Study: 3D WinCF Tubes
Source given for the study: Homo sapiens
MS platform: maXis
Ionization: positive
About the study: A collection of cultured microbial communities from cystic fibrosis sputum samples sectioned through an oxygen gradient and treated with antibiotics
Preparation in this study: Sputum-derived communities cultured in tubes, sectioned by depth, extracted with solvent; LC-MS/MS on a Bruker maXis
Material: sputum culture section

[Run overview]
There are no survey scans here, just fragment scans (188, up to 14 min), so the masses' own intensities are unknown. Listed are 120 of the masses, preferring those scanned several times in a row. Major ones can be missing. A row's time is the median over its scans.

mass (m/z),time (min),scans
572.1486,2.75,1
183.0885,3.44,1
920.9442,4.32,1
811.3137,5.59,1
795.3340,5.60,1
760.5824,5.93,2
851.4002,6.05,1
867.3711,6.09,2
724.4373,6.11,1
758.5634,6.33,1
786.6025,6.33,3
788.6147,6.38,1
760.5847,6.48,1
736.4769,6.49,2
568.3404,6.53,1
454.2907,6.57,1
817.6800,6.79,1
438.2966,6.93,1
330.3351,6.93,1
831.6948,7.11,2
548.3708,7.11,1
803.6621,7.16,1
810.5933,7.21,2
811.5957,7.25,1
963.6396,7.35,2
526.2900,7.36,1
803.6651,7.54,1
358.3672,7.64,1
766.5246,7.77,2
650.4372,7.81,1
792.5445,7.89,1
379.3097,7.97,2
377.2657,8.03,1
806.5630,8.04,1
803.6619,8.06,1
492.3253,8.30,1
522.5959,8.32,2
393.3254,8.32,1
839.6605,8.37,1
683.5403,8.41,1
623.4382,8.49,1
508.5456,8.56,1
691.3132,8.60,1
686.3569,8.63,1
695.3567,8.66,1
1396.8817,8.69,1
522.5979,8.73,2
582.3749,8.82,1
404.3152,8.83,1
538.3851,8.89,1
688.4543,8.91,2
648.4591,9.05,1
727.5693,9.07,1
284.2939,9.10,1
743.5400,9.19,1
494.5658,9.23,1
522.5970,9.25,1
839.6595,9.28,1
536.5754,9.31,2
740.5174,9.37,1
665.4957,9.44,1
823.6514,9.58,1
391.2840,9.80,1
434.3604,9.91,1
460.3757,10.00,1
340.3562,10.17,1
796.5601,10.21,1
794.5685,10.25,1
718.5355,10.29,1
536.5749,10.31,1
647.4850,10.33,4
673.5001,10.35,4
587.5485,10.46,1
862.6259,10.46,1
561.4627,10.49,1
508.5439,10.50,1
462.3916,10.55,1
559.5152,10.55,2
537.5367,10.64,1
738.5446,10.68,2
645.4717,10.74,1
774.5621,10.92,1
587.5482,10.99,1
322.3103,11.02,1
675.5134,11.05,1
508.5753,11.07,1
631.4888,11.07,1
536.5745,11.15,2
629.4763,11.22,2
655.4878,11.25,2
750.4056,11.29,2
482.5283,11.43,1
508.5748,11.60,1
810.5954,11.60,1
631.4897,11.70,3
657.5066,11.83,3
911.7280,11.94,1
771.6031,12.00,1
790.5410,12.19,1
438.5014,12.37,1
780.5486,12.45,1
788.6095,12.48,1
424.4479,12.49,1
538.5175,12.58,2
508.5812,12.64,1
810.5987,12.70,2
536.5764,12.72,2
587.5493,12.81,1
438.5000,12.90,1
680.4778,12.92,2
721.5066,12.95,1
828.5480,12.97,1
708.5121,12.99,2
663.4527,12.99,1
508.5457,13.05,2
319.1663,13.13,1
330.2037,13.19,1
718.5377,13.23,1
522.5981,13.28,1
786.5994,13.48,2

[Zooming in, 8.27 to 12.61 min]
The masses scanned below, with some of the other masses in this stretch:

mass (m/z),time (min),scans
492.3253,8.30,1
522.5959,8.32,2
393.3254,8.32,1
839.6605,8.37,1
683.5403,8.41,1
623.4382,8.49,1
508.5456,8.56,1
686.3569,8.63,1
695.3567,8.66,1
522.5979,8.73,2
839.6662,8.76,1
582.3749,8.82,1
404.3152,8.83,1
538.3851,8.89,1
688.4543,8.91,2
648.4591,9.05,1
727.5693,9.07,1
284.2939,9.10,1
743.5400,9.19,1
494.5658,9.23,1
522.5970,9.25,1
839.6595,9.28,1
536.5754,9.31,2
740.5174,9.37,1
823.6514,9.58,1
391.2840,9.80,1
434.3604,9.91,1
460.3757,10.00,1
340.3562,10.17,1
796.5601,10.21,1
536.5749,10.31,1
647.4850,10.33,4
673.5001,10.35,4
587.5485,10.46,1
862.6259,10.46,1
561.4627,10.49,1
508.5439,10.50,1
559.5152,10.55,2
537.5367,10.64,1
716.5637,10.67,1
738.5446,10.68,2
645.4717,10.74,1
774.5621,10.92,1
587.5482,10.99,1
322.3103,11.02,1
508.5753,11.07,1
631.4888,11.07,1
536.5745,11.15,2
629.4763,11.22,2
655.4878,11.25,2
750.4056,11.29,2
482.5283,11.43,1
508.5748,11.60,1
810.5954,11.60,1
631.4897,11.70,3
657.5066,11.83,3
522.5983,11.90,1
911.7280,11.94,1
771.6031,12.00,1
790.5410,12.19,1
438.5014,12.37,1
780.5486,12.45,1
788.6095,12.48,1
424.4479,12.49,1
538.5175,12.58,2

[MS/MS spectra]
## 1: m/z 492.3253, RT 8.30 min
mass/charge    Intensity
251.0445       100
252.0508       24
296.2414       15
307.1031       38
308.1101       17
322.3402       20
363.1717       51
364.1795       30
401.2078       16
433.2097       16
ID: Ion formula probably C28H47NO4P+. This ion alone may not settle the call.

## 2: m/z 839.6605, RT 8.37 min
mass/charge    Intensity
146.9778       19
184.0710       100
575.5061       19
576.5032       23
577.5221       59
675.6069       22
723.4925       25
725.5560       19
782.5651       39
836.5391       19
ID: Ion formula probably C48H92N2O7P+. A better scan would help confirm this.

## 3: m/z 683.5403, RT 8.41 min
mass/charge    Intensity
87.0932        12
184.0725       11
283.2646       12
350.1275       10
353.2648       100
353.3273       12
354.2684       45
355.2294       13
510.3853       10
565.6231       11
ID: Composition C38H76NaO8+; not identified further. A better scan would help confirm this. (p = 0.92)

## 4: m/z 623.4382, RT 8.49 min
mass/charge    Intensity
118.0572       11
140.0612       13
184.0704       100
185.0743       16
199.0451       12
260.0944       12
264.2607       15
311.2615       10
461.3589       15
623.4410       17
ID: Ion formula probably C31H64N2O8P+.

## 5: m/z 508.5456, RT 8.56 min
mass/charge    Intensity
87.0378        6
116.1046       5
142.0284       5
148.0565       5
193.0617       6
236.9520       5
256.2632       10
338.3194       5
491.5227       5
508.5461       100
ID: Ion formula probably C34H70NO+. A better scan would help confirm this.

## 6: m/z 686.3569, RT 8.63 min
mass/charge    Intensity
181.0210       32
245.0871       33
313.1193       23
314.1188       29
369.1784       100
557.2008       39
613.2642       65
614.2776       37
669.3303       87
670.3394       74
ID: Mass differences fit NH3 to 669.3303. Ion formula probably C34H58NO9P2+. A better scan would help confirm this. (p = 0.76)

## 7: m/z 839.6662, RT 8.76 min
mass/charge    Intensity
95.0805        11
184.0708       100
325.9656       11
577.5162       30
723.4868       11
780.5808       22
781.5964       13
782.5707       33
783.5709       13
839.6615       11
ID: Ion C48H92N2O7P+, likely [M+NH4]+ of C48H88NO7P; structure open. A better scan would help confirm this. (p = 0.70)

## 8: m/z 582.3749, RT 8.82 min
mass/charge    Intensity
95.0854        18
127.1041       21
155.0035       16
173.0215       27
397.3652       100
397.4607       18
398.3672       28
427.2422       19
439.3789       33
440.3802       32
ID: Ion formula probably C28H57NO9P+. (p = 0.81) Class: Glycerophospholipids.

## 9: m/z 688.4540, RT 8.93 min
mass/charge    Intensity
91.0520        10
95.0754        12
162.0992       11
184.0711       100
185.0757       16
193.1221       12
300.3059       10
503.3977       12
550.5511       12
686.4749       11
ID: Probably PS 30:1, C36H68NO10P, as [M+H-H2O]+. (p = 0.75)

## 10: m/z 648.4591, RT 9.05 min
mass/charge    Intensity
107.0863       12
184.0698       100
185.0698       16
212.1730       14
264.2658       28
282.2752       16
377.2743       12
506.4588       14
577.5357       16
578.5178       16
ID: Ion formula probably C34H67NO8P+. A better scan would help confirm this.

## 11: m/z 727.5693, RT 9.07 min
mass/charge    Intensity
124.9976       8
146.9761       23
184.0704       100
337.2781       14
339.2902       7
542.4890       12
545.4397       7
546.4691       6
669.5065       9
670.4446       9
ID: Ion formula probably C41H80N2O6P+.

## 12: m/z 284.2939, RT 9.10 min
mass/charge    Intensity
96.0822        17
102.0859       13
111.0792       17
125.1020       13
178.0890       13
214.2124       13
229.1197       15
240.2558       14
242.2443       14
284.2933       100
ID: Ion formula probably C18H38NO+. Much of the strong signal is not assigned to this ion.

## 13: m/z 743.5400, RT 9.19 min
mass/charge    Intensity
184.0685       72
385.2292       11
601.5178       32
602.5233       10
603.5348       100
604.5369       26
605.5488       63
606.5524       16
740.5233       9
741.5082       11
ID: Ion formula probably C41H77NO8P+. The selected precursor is its M+1 isotope peak. (p = 0.77)

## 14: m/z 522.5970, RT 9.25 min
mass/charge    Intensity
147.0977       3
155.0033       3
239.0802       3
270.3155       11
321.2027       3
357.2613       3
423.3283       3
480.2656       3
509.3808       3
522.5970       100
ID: Ion formula probably C36H76N+.

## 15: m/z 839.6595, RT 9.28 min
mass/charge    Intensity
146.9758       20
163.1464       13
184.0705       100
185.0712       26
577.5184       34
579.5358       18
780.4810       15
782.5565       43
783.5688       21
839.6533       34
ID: Ion formula probably C48H92N2O7P+. A better scan would help confirm this.

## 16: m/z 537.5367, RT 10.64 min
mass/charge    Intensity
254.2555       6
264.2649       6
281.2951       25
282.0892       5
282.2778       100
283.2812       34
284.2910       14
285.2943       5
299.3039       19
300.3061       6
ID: Ion formula probably C34H69N2O2+. A better scan would help confirm this. (p = 0.73).
Ranked candidates for C34H68N2O2 [M+H]+:
  0.24 N-[2-(hexadecanoylamino)ethyl]hexadecanamide, CCCCCCCCCCCCCCCC(=O)NCCNC(=O)CCCCCCCCCCCCCCC
  0.03 2-hexyl-N-[2-(2-hexyldecanoylamino)ethyl]decanamide, CCCCCCCCC(CCCCCC)C(=O)NCCNC(=O)C(CCCCCC)CCCCCCCC
  0.73 not listed

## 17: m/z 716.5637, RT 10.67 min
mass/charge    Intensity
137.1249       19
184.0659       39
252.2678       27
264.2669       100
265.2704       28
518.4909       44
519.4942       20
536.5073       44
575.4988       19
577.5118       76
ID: Fragments: 518.4909 C34H64NO2+, 264.2669 C18H34N+, 252.2678 C17H34N+. A weak lead: HexCer 34:1;O3, C40H77NO9, [M+H]+.

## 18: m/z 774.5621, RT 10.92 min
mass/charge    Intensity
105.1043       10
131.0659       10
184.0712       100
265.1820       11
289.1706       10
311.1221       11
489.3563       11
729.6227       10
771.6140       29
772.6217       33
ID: Probably PC 34:2;O, C42H80NO9P, as [M+H]+. (p = 0.75)

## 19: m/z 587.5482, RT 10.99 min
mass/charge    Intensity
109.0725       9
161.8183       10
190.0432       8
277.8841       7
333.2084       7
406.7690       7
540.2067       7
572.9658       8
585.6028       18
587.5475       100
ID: Composition C36H72N2NaO2+; not identified further. This ion alone may not settle the call.

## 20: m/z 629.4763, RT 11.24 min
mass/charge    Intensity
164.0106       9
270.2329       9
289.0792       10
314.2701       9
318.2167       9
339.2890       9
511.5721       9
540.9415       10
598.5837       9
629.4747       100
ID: Ion formula probably C37H66NaO6+. This ion alone may not settle the call.

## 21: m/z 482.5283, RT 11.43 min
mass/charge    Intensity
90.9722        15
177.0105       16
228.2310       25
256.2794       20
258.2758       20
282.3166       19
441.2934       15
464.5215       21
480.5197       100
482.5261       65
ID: Composition C32H68NO+; not identified further. A better scan would help confirm this. Much of the strong signal is not assigned to this ion.

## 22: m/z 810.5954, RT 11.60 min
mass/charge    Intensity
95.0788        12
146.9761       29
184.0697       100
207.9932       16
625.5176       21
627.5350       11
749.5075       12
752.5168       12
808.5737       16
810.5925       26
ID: Ion formula probably C46H85NO8P+.

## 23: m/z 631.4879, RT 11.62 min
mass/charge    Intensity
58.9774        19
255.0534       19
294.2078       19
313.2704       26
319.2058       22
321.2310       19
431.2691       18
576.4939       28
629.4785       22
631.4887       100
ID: Ion formula probably C39H67O6+. A better scan would help confirm this. Much of the strong signal is not assigned to this ion.

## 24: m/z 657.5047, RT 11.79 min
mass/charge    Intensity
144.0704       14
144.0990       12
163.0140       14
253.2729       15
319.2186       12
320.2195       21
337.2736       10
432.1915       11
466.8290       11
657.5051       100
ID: Ion formula probably C39H70NaO6+. This ion alone may not settle the call.

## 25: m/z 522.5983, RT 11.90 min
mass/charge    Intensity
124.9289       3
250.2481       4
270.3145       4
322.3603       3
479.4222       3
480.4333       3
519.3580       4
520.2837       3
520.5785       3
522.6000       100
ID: Ion formula probably C36H76N+.

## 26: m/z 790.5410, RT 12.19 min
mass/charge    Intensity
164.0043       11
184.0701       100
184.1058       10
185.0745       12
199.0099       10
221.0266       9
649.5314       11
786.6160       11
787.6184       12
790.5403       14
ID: Ion formula probably C45H77NO8P+.

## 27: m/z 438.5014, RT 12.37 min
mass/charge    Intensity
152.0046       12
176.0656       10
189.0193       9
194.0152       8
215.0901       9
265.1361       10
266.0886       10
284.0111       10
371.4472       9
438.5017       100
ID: Ion formula probably C30H64N+. A better scan would help confirm this.

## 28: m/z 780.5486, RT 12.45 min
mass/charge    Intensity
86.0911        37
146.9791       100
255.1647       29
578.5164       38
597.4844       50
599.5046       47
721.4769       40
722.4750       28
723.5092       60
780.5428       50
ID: Mass differences fit C3H9N to 721.4769. Ion formula probably C42H80NNaO8P+. (p = 0.55)

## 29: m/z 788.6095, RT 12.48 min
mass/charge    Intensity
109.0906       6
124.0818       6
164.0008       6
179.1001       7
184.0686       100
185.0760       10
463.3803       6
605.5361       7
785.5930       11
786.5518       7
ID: Composition C44H87NO8P+; not identified further. A better scan would help confirm this. Much of the strong signal is not assigned to this ion.

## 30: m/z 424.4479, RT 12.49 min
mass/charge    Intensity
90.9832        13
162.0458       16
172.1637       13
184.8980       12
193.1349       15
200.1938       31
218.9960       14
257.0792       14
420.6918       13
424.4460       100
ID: Ion formula probably C28H58NO+. A better scan would help confirm this. Much of the strong signal is not assigned to this ion.

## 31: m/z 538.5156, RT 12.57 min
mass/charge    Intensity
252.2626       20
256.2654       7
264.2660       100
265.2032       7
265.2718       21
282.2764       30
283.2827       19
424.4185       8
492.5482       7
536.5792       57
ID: Assigned ions: 282.2764 C18H36NO+, 264.2660 C18H34N+. Probably Cer 34:1;O2, C34H67NO3, as [M+H]+. (p = 0.90)

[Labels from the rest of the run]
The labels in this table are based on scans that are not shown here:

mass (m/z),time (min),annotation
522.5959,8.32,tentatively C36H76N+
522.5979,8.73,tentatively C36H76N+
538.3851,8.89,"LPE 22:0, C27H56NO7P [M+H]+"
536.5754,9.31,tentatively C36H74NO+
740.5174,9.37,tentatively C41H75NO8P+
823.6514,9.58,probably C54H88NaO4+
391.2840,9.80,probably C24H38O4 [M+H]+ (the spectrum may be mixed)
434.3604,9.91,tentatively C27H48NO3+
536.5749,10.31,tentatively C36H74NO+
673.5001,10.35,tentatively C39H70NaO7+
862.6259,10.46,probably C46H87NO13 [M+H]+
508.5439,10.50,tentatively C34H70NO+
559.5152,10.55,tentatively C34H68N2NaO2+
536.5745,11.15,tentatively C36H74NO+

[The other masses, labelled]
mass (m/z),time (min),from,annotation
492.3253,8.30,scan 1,tentatively C28H47NO4P+
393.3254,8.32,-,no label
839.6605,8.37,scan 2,tentatively C48H92N2O7P+
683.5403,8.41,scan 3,probably C38H76NaO8+
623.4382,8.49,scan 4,tentatively C31H64N2O8P+
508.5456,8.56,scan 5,tentatively C34H70NO+
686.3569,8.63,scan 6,tentatively C34H58NO9P2+
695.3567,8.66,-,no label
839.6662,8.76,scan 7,probably C48H88NO7P [M+NH4]+
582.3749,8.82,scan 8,tentatively C28H57NO9P+
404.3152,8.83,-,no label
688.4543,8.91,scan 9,"likely PS 30:1, C36H68NO10P [M+H-H2O]+"
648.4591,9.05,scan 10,tentatively C34H67NO8P+
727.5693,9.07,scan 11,tentatively C41H80N2O6P+
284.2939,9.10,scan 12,tentatively C18H38NO+ (the spectrum may be mixed)
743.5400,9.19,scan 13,perhaps an isotope peak of C41H77NO8P+
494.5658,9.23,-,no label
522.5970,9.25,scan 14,tentatively C36H76N+
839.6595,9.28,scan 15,tentatively C48H92N2O7P+
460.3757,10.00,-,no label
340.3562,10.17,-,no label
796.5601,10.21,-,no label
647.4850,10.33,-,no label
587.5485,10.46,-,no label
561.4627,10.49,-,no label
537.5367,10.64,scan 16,tentatively C34H69N2O2+
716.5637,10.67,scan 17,"tentatively HexCer 34:1;O3, C40H77NO9 [M+H]+"
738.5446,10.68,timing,probably [M+Na]+ of the molecule that gives 716.5637 (tentatively HexCer 34:1;O3)
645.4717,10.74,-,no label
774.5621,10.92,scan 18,"likely PC 34:2;O, C42H80NO9P [M+H]+"
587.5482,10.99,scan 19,probably C36H72N2NaO2+
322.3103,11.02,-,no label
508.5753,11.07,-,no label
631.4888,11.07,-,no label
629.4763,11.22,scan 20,tentatively C37H66NaO6+
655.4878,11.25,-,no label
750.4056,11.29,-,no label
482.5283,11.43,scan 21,probably C32H68NO+ (the spectrum may be mixed)
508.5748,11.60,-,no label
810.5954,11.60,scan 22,tentatively C46H85NO8P+
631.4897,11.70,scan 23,tentatively C39H67O6+ (the spectrum may be mixed)
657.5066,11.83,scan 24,tentatively C39H70NaO6+
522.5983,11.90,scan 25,tentatively C36H76N+
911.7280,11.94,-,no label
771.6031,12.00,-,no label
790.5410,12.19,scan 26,tentatively C45H77NO8P+
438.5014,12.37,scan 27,tentatively C30H64N+
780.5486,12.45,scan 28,tentatively C42H80NNaO8P+
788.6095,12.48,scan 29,probably C44H87NO8P+ (the spectrum may be mixed)
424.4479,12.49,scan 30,tentatively C28H58NO+ (the spectrum may be mixed)
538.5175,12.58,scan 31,"likely Cer 34:1;O2, C34H67NO3 [M+H]+"

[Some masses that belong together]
- At 10.67 min, 2 masses probably come from one molecule, tentatively HexCer 34:1;O3 (C40H77NO9): 716.5637 [M+H]+ and 738.5446 [M+Na]+.